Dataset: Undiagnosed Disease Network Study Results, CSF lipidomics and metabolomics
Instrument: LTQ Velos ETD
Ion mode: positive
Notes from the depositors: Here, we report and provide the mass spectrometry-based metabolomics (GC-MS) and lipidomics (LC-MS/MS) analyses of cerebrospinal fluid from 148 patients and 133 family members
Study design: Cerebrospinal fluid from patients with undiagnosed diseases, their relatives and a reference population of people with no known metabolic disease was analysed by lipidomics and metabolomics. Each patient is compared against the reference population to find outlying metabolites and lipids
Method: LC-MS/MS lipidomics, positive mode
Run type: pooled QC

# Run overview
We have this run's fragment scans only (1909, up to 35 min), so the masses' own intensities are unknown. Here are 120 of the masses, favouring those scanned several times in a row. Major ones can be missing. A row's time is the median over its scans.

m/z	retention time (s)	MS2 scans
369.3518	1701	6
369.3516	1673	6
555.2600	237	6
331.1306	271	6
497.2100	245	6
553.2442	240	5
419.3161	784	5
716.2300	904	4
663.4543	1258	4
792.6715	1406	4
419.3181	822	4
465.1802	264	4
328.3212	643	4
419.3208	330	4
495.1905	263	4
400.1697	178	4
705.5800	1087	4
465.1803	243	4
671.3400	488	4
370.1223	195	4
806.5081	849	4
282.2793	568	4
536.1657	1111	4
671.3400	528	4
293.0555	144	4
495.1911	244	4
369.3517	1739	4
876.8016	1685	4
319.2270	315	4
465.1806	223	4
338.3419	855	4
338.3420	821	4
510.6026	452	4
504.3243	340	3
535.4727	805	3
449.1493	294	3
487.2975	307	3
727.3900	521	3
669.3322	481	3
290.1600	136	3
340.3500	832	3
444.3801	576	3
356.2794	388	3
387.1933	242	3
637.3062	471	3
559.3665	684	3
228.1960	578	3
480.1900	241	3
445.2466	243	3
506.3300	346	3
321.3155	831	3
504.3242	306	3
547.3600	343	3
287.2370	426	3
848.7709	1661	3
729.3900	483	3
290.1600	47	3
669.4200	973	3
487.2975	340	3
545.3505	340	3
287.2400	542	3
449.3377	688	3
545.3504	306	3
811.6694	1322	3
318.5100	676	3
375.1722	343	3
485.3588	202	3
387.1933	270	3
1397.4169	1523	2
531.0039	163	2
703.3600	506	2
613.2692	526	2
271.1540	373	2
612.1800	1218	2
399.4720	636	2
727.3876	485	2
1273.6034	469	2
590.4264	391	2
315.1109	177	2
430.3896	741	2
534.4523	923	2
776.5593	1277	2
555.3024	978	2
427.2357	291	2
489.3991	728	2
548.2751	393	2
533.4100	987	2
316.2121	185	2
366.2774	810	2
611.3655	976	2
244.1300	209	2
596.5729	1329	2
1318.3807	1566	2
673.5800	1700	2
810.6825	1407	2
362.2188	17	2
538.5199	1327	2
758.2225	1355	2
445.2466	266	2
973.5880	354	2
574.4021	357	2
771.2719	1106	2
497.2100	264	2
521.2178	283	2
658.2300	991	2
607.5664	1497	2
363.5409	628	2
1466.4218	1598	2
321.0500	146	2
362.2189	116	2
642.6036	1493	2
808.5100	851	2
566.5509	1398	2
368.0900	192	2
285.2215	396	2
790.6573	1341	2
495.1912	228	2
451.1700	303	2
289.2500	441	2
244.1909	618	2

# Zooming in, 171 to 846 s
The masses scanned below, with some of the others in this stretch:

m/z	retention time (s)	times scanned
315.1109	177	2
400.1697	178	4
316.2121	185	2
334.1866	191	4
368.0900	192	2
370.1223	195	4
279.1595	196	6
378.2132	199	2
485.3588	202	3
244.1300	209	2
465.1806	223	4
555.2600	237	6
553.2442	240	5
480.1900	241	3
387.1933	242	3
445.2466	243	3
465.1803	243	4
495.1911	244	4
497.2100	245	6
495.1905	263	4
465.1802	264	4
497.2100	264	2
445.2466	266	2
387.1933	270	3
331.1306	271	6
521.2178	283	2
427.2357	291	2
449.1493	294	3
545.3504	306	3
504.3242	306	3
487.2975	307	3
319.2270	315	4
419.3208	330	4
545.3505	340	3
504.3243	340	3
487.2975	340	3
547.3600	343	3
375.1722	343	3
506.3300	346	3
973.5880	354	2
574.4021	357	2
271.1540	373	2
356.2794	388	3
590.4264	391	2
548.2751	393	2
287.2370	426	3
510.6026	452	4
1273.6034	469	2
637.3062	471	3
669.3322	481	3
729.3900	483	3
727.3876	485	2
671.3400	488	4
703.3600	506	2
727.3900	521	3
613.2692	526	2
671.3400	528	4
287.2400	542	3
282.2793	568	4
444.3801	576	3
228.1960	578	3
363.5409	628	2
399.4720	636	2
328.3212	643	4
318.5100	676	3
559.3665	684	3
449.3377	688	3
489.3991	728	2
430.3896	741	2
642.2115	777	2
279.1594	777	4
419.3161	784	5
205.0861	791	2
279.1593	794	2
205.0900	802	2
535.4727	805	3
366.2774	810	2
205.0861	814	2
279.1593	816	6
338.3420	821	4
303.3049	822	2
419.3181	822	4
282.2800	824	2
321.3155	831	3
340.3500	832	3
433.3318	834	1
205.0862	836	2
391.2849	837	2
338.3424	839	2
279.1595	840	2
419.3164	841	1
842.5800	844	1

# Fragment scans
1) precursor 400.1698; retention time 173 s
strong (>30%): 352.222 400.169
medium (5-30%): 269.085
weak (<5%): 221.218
Ion formula probably C21H26N3O3S+. This scan alone may not settle the call.

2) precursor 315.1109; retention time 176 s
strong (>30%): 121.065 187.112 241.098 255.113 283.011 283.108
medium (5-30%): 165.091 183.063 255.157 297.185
Small ions: 121.065 C8H9O+.

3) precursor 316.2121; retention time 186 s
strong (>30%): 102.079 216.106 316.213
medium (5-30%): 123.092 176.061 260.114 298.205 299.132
The ion is C16H30NO5+. This scan alone may not settle the call. Some main peaks are unassigned, so the spectrum may be mixed.

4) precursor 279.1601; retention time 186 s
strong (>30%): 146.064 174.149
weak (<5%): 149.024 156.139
Ion formula probably C16H23O4+. This scan alone may not settle the call. Some main peaks are unassigned, so the spectrum may be mixed.

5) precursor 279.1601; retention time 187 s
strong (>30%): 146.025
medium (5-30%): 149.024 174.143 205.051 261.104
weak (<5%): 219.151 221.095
The ion is C16H23O4+. This scan alone may not settle the call. Some main peaks are unassigned, so the spectrum may be mixed.

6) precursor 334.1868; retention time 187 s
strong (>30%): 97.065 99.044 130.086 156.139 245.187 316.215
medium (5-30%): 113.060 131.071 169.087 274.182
Ion formula probably C15H28NO7+. This scan alone may not settle the call.
Annotated peaks:
  m/z 169.087 C9H13O3+
  m/z 156.139 C9H18NO+
  m/z 131.071 C6H11O3+
  m/z 113.060 C6H9O2+
  m/z 99.044 C5H7O2+
  m/z 97.065 C6H9O+

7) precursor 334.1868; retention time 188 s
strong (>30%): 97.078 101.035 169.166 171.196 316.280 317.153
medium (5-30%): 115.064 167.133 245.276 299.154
Small ions: 101.035 C3H5N2O2+.

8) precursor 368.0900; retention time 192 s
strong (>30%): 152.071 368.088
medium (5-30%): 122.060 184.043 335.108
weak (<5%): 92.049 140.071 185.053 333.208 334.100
Small ions: 152.071 C8H10NO2+, 122.060 C7H8NO+, 92.049 C6H6N+.

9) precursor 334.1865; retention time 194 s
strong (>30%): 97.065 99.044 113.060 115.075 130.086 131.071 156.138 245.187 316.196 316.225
The ion is C15H28NO7+. This scan alone may not settle the call.
Annotated peaks:
  m/z 156.138 C9H18NO+
  m/z 131.071 C6H11O3+
  m/z 115.075 C6H11O2+
  m/z 113.060 C6H9O2+
  m/z 99.044 C5H7O2+
  m/z 97.065 C6H9O+

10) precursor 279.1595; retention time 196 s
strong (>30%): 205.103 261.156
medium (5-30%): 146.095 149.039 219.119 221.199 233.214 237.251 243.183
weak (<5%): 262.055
The ion is C16H23O4+. This scan alone may not settle the call.

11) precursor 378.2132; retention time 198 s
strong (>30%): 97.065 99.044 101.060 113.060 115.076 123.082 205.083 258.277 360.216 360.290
Ion formula probably C17H32NO8+. The call may need more than this one scan.
Annotated peaks:
  m/z 115.076 C6H11O2+
  m/z 113.060 C6H9O2+
  m/z 101.060 C5H9O2+
  m/z 99.044 C5H7O2+
  m/z 97.065 C6H9O+

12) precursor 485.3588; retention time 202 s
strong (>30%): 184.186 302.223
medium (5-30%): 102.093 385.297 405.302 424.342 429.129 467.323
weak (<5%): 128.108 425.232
The ion is C26H49N2O6+. This scan alone may not settle the call.

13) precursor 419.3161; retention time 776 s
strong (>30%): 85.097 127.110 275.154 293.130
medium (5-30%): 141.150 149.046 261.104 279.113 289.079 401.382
The ion is C26H43O4+. This scan alone may not settle the call. Some main peaks are unassigned, so the spectrum may be mixed.

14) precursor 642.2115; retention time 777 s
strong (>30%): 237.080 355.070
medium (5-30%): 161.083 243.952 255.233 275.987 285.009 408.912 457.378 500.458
Reads as siloxane background ion.

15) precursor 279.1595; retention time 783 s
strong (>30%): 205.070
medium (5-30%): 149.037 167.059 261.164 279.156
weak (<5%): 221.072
The ion is C16H23O4+. This scan alone may not settle the call. Some main peaks are unassigned, so the spectrum may be mixed.

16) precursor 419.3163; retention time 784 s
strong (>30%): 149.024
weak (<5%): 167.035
C26H43O4+; most likely C26H42O4 as [M+H]+. No structure assigned. Likely class: Benzene and substituted derivatives.
Annotated peaks:
  m/z 167.035 C8H7O4+
  m/z 149.024 C8H5O3+
Chance of each structure for C26H42O4 [M+H]+:
  Diisononyl phthalate, CC(C)CCCCCCOC(=O)c1ccccc1C(=O)OCCCCCCC(C)C, p=18%
  2-(16-methylheptadecoxycarbonyl)benzoic acid, CC(C)CCCCCCCCCCCCCCCOC(=O)c1ccccc1C(=O)O, p=5%
  Octyl decyl phthalate, CCCCCCCCCCOC(=O)c1ccccc1C(=O)OCCCCCCCC, p=5%
  2-octadecoxycarbonylbenzoic acid, CCCCCCCCCCCCCCCCCCOC(=O)c1ccccc1C(=O)O, p=4%
  something else, p=68%

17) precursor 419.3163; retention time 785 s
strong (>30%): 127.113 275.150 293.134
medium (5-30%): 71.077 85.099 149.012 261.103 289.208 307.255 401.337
The ion is C26H43O4+. This scan alone may not settle the call. Some main peaks are unassigned, so the spectrum may be mixed.

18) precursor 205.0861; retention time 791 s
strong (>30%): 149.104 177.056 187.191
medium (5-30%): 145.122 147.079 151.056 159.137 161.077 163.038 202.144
Ion formula probably C12H13O3+. This scan alone may not settle the call. Some main peaks are unassigned, so the spectrum may be mixed.

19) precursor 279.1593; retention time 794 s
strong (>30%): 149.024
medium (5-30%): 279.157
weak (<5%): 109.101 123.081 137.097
[M+H]+ of C16H22O4; a weak lead is Dibutyl phthalate, CCCCOC(=O)c1ccccc1C(=O)OCCCC or something close to it. Likely class: Benzene and substituted derivatives.
Annotated peaks:
  m/z 279.157 C16H23O4+ precursor
  m/z 149.024 C8H5O3+

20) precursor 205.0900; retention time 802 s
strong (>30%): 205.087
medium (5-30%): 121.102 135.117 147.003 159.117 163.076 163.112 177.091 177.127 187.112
No confident match or formula.

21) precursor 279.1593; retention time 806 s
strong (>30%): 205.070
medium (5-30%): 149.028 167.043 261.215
The ion is C16H23O4+. This scan alone may not settle the call. Some main peaks are unassigned, so the spectrum may be mixed.

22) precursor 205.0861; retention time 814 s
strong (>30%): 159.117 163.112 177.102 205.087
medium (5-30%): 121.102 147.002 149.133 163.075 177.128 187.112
Ion formula probably C12H13O3+. This scan alone may not settle the call.

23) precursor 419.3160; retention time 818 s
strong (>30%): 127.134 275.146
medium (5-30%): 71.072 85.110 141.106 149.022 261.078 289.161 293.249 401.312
The ion is C26H43O4+. This scan alone may not settle the call. Some main peaks are unassigned, so the spectrum may be mixed.

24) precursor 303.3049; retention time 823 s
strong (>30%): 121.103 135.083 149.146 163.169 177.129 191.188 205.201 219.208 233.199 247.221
Ion formula probably C22H39+. This scan alone may not settle the call.

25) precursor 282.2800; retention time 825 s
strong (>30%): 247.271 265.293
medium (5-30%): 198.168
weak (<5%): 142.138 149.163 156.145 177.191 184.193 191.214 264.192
Ion formula probably C18H36NO+. Some main peaks are unassigned, so the spectrum may be mixed.

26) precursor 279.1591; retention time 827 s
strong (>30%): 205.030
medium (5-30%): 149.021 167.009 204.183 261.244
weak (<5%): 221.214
The ion is C16H23O4+. This scan alone may not settle the call. Some main peaks are unassigned, so the spectrum may be mixed.

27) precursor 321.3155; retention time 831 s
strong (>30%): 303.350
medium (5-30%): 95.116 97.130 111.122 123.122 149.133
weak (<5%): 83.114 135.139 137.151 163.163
The ion is C22H41O+. This scan alone may not settle the call. Some main peaks are unassigned, so the spectrum may be mixed.

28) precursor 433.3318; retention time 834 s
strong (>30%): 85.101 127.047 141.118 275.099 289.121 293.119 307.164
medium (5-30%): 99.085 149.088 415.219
Ion formula probably C27H45O4+. This scan alone may not settle the call. Some main peaks are unassigned, so the spectrum may be mixed.

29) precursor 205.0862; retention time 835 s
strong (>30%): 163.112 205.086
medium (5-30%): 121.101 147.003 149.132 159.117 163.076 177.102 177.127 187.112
The ion is C12H13O3+. This scan alone may not settle the call.

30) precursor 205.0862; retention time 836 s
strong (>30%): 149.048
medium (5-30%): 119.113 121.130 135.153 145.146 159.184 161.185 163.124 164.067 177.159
The ion is C12H13O3+. This scan alone may not settle the call. Some main peaks are unassigned, so the spectrum may be mixed.

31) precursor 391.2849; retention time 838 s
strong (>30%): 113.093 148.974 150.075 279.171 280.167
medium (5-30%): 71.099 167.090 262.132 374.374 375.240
The ion is C24H39O4+. This scan alone may not settle the call. Some main peaks are unassigned, so the spectrum may be mixed.

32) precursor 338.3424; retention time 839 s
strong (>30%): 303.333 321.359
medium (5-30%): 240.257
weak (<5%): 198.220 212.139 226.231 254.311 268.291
Ion formula probably C22H44NO+. This scan alone may not settle the call. Some main peaks are unassigned, so the spectrum may be mixed.

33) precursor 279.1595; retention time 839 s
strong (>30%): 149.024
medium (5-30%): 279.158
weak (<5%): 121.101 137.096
[M+H]+ of C16H22O4; a weak lead is Dibutyl phthalate, CCCCOC(=O)c1ccccc1C(=O)OCCCC or something close to it. Likely class: Benzene and substituted derivatives.
Annotated peaks:
  m/z 279.158 C16H23O4+ precursor
  m/z 149.024 C8H5O3+
Chance of each structure for C16H22O4 [M+H]+:
  Dibutyl phthalate, CCCCOC(=O)c1ccccc1C(=O)OCCCC, p=38%
  Octyl hydrogen phthalate, CCCCCCCCOC(=O)c1ccccc1C(=O)O, p=6%
  Diisobutyl phthalate, CC(C)COC(=O)c1ccccc1C(=O)OCC(C)C, p=5%
  something else, p=51%

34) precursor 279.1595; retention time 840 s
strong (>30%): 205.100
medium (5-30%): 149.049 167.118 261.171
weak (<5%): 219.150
The ion is C16H23O4+. This scan alone may not settle the call.

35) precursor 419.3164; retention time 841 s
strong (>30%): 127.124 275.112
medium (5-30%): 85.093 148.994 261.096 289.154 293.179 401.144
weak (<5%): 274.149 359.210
Ion formula probably C26H43O4+. This scan alone may not settle the call. Some main peaks are unassigned, so the spectrum may be mixed.

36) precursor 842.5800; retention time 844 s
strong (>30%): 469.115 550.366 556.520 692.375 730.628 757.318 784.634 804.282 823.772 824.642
Ion formula probably C50H76N5O6+. This ion alone may not settle the call.

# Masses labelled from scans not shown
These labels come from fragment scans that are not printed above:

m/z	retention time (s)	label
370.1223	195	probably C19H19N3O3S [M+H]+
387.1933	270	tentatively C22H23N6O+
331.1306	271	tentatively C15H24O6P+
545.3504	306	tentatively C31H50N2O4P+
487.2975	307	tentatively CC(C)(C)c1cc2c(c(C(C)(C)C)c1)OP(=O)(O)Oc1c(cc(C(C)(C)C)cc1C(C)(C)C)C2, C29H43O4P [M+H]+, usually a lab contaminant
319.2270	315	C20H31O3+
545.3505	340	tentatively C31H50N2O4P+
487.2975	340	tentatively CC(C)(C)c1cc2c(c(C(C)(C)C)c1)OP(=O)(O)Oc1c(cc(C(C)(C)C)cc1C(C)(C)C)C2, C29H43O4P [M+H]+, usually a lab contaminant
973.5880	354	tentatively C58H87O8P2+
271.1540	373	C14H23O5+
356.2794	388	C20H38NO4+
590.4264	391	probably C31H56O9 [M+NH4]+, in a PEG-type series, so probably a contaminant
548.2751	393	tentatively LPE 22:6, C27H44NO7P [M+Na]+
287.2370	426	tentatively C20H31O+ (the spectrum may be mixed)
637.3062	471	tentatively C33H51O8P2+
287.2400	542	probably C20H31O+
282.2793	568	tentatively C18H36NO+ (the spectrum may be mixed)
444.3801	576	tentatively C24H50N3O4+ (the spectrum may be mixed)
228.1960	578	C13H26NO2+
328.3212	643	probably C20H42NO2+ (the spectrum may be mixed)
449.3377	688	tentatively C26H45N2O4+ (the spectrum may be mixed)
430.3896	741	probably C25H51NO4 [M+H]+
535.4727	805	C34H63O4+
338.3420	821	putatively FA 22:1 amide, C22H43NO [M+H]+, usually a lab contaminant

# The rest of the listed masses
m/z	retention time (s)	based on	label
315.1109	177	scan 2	unlabelled
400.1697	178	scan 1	tentatively C21H26N3O3S+
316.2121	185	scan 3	probably C16H30NO5+ (the spectrum may be mixed)
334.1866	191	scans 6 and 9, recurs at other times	tentatively C15H28NO7+ (perhaps background, or a peak's tail)
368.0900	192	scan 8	unlabelled
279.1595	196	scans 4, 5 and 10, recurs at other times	tentatively C16H23O4+ (the spectrum may be mixed) (perhaps background, or a peak's tail)
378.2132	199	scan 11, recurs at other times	tentatively C17H32NO8+ (perhaps background, or a peak's tail)
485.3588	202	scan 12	probably C26H49N2O6+
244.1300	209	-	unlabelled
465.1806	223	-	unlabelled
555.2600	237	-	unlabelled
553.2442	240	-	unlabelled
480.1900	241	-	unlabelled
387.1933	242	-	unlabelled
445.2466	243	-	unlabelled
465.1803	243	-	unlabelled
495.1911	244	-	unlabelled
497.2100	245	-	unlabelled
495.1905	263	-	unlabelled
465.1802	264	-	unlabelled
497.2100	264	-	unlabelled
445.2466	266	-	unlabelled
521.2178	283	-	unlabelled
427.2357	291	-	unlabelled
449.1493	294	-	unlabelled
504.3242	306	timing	probably [M+NH4]+ of the molecule that gives 487.2975 (C29H43O4P), usually a lab contaminant
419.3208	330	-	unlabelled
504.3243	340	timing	probably [M+NH4]+ of the molecule that gives 487.2975 (C29H43O4P), usually a lab contaminant
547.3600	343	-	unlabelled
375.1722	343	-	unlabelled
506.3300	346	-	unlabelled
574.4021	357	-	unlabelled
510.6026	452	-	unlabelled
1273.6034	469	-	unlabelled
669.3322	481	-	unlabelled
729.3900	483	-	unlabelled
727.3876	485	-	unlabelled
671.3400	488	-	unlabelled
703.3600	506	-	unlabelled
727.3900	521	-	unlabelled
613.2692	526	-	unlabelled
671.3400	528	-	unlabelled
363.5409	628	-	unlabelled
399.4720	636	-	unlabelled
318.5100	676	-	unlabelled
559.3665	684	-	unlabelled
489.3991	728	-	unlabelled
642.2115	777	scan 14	probably a siloxane background ion
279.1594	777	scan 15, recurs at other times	probably C16H23O4+ (the spectrum may be mixed) (perhaps background, or a peak's tail)
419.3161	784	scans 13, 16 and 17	probably C26H42O4 [M+H]+
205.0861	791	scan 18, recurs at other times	tentatively C12H13O3+ (the spectrum may be mixed) (perhaps background, or a peak's tail)
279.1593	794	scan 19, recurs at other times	tentatively Dibutyl phthalate or an isomer, C16H22O4 [M+H]+, usually a lab contaminant (perhaps background, or a peak's tail)
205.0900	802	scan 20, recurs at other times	unlabelled (perhaps background, or a peak's tail)
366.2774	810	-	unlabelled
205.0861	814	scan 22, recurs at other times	tentatively C12H13O3+ (perhaps background, or a peak's tail)
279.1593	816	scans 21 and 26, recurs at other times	probably C16H23O4+ (the spectrum may be mixed) (perhaps background, or a peak's tail)
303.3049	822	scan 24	tentatively C22H39+
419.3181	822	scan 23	probably C26H43O4+ (the spectrum may be mixed)
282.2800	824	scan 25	tentatively C18H36NO+ (the spectrum may be mixed)
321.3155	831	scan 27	probably C22H41O+ (the spectrum may be mixed)
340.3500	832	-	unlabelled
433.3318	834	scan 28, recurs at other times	tentatively C27H45O4+ (the spectrum may be mixed) (perhaps background, or a peak's tail)
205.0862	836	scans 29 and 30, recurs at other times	probably C12H13O3+ (perhaps background, or a peak's tail)
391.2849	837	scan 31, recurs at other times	probably C24H39O4+ (the spectrum may be mixed) (perhaps background, or a peak's tail)
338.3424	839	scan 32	tentatively C22H44NO+ (the spectrum may be mixed)
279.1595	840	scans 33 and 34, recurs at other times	tentatively Dibutyl phthalate or an isomer, C16H22O4 [M+H]+, usually a lab contaminant (perhaps background, or a peak's tail)
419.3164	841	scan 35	tentatively C26H43O4+ (the spectrum may be mixed)
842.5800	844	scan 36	tentatively C50H76N5O6+

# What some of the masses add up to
- At 307 s, 2 masses probably come from one molecule, tentatively CC(C)(C)c1cc2c(c(C(C)(C)C)c1)OP(=O)(O)Oc1c(cc(C(C)(C)C)cc1C(C)(C)C)C2 (C29H43O4P), usually a lab contaminant: 487.2975 [M+H]+ and 504.3242 [M+NH4]+.
- At 340 s, 2 masses probably come from one molecule, tentatively CC(C)(C)c1cc2c(c(C(C)(C)C)c1)OP(=O)(O)Oc1c(cc(C(C)(C)C)cc1C(C)(C)C)C2 (C29H43O4P), usually a lab contaminant: 487.2975 [M+H]+ and 504.3243 [M+NH4]+.